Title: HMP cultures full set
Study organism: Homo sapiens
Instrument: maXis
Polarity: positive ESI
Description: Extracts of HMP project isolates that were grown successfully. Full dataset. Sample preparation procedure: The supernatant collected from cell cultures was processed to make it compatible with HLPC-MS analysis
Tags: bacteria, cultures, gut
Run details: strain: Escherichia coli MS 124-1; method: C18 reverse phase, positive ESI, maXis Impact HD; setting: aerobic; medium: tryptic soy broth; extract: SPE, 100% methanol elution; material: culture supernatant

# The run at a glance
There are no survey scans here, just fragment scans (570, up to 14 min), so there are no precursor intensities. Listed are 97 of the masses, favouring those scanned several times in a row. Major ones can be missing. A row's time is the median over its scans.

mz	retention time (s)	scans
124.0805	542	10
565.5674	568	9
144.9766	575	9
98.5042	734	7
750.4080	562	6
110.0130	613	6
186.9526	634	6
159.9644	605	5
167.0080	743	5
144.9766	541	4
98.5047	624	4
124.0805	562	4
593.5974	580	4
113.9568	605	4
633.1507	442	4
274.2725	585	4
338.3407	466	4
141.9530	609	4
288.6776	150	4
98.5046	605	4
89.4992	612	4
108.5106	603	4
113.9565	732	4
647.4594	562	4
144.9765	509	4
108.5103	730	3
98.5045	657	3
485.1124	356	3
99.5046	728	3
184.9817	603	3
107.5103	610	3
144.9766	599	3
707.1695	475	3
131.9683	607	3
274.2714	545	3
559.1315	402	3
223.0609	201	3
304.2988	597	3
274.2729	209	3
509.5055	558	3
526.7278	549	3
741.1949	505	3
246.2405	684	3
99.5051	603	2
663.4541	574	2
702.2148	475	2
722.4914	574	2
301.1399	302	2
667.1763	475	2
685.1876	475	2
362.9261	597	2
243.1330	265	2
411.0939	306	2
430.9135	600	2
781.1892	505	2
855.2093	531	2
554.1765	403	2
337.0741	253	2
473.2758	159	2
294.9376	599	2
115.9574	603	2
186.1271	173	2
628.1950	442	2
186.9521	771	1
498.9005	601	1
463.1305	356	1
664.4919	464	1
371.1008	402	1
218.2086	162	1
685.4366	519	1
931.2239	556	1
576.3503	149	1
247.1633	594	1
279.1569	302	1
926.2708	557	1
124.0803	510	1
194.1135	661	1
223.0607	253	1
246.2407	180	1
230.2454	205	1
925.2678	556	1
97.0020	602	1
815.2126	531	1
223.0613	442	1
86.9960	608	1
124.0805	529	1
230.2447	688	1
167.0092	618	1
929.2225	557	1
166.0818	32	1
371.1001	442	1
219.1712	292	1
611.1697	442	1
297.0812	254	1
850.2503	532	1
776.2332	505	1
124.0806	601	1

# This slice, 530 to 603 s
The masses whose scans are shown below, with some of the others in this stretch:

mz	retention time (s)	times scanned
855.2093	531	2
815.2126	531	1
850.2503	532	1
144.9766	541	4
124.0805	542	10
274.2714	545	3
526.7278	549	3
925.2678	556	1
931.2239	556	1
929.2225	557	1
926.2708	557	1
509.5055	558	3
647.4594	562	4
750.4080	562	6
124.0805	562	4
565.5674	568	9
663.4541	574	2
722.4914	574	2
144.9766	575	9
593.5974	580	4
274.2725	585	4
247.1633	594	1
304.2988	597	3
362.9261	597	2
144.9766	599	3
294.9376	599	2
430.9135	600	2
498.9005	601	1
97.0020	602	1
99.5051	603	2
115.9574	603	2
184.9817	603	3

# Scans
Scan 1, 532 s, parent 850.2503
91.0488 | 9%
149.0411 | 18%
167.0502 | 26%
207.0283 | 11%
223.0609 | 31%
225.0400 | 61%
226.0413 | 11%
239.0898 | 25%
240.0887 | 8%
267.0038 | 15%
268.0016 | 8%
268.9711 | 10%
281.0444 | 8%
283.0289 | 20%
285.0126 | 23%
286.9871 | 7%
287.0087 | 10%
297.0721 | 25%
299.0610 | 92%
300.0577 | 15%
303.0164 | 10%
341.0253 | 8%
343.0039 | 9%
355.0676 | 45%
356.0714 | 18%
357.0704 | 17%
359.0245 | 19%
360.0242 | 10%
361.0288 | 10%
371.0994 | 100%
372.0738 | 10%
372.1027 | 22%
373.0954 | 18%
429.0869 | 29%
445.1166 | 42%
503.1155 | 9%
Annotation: Likely siloxane background ion.

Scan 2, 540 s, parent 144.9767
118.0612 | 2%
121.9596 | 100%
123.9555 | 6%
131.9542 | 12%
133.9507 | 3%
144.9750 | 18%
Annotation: Likely inorganic or metal-containing ion.

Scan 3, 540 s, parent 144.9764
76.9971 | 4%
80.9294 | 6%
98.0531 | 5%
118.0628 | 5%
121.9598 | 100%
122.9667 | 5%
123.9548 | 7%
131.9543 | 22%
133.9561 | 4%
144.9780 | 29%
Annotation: Likely inorganic or metal-containing ion. This scan alone may not settle the call.

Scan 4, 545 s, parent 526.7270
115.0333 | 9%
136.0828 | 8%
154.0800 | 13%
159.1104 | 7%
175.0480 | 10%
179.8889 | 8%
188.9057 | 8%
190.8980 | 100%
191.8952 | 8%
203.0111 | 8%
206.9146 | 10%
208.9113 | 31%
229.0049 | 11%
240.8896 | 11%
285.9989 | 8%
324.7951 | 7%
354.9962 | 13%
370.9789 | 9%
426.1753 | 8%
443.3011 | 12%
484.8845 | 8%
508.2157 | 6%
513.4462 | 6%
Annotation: Likely inorganic or metal-containing ion. This scan alone may not settle the call.

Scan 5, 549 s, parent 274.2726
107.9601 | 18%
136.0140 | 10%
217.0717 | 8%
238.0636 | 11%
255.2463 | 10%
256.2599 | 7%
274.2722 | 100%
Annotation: Tentative composition C16H36NO2+. This scan alone may not settle the call.

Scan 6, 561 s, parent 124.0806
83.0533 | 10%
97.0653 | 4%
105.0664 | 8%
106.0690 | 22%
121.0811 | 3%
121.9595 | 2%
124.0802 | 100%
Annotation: Losses from the precursor: H2O to 106.0690.

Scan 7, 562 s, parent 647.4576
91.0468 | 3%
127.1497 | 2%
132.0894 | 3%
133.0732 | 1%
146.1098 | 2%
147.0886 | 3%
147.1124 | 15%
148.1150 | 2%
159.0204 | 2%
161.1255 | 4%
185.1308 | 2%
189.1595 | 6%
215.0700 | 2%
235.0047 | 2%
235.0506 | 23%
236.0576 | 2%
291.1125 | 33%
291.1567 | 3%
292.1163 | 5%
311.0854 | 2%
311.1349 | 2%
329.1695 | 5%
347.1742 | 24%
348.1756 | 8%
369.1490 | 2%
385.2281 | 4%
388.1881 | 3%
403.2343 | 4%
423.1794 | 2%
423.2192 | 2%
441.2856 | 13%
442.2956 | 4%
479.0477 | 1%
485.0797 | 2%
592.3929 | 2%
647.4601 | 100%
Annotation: C42H64O3P+; most likely C42H63O3P as [M+H]+. No structure assigned. Likely class: Benzene and substituted derivatives. This scan alone may not settle the call.
Annotated peaks:
159.0204: C6H8O3P+
185.1308: C14H17+
235.0506: C12H12O3P+
291.1125: C16H20O3P+
347.1742: C20H28O3P+
647.4601: precursor

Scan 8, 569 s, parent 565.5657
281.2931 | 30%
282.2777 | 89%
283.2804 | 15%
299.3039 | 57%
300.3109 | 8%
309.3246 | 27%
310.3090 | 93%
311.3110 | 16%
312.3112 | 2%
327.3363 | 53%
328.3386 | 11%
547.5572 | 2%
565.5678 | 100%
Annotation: Likely N-[2-(hexadecanoylamino)ethyl]octadecanamide, CCCCCCCCCCCCCCCCCC(=O)NCCNC(=O)CCCCCCCCCCCCCCC or a close isomer (C36H72N2O2, [M+H]+).
Annotated peaks:
281.2931: C18H37N2+
282.2777: C18H36NO+
299.3039: C18H39N2O+
309.3246: C20H41N2+
310.3090: C20H40NO+
327.3363: C20H43N2O+
565.5678: precursor

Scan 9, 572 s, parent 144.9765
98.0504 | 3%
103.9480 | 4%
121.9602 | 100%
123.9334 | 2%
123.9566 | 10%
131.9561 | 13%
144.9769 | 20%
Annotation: Likely inorganic or metal-containing ion.

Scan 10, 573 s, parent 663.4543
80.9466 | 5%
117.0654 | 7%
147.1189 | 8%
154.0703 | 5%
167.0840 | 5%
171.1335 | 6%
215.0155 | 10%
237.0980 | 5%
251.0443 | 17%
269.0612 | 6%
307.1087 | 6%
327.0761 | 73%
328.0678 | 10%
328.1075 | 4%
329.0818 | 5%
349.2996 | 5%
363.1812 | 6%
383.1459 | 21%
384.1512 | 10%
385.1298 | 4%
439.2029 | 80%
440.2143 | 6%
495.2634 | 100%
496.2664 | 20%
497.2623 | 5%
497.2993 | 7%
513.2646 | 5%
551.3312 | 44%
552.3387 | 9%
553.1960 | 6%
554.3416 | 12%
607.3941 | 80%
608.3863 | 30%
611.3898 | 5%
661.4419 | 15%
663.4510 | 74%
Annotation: C42H64O4P+; most likely C42H63O4P as [M+H]+. No structure assigned. This scan alone may not settle the call.
Candidates for C42H63O4P [M+H]+, with the chance of each:
Tris(2,4-di-tert-butylphenyl)phosphate, CC(C)(C)c1ccc(OP(=O)(Oc2ccc(C(C)(C)C)cc2C(C)(C)C)Oc2ccc(C(C)(C)C)cc2C(C)(C)C)c(C(C)(C)C)c1: 39%
not listed: 61%
Annotated peaks:
251.0443: C12H12O4P+
327.0761: C18H16O4P+
439.2029: C26H32O4P+
495.2634: C30H40O4P+
663.4510: precursor

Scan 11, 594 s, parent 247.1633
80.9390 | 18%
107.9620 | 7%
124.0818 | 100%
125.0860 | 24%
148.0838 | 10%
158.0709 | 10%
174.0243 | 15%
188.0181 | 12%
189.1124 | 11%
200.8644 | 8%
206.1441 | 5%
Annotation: Tentative composition C11H23N2O4+. This scan alone may not settle the call. Some main peaks are unassigned, so the spectrum may be mixed.

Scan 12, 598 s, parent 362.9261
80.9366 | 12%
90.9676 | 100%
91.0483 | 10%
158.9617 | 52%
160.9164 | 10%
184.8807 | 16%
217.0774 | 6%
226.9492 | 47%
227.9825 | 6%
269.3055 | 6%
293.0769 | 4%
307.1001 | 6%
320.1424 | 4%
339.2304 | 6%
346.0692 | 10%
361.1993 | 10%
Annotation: Likely salt cluster ion. This scan alone may not settle the call.

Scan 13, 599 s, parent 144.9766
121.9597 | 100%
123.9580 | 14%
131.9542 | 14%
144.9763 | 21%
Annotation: Likely inorganic or metal-containing ion.

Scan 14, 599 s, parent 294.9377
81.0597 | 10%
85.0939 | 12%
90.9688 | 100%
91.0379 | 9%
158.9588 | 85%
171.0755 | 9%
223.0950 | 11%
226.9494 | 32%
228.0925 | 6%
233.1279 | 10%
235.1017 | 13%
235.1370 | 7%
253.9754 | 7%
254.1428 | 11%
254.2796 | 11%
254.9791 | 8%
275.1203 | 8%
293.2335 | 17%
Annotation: Tentative composition C6H8NaO6S3+. This ion alone may not settle the call. Some main peaks are unassigned, so the spectrum may be mixed.

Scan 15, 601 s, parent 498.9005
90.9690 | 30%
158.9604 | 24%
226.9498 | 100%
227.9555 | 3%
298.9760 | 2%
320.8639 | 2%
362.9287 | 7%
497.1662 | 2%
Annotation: Likely salt cluster ion.

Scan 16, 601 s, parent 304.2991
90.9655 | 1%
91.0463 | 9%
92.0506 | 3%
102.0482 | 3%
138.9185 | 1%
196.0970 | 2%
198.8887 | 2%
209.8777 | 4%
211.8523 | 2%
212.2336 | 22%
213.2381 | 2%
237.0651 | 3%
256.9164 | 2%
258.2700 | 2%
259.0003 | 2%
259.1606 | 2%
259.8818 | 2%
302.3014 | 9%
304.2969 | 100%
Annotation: Tentative composition C21H38N+.

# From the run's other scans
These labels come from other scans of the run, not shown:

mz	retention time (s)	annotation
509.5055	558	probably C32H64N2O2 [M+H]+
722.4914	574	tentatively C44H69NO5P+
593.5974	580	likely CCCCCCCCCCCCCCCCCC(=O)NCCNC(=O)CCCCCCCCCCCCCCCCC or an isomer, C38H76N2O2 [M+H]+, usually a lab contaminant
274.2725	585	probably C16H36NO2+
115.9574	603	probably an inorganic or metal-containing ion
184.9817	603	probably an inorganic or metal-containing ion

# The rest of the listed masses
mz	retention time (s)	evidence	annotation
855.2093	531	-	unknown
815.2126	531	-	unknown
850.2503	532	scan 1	probably a siloxane background ion
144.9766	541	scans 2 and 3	probably an inorganic or metal-containing ion
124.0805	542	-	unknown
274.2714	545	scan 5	tentatively C16H36NO2+
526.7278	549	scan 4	probably an inorganic or metal-containing ion
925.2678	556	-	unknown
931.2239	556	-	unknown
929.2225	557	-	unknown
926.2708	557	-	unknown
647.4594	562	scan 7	probably C42H63O3P [M+H]+
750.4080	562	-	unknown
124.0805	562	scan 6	unknown
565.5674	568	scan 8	likely N-[2-(hexadecanoylamino)ethyl]octadecanamide or an isomer, C36H72N2O2 [M+H]+, usually a lab contaminant
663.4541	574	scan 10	probably C42H63O4P [M+H]+
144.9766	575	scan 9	probably an inorganic or metal-containing ion
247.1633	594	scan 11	tentatively C11H23N2O4+ (the spectrum may be mixed)
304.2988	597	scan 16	tentatively C21H38N+
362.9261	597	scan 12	probably a salt cluster ion
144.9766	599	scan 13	probably an inorganic or metal-containing ion
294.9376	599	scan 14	tentatively C6H8NaO6S3+ (the spectrum may be mixed)
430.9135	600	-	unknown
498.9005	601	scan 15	probably a salt cluster ion
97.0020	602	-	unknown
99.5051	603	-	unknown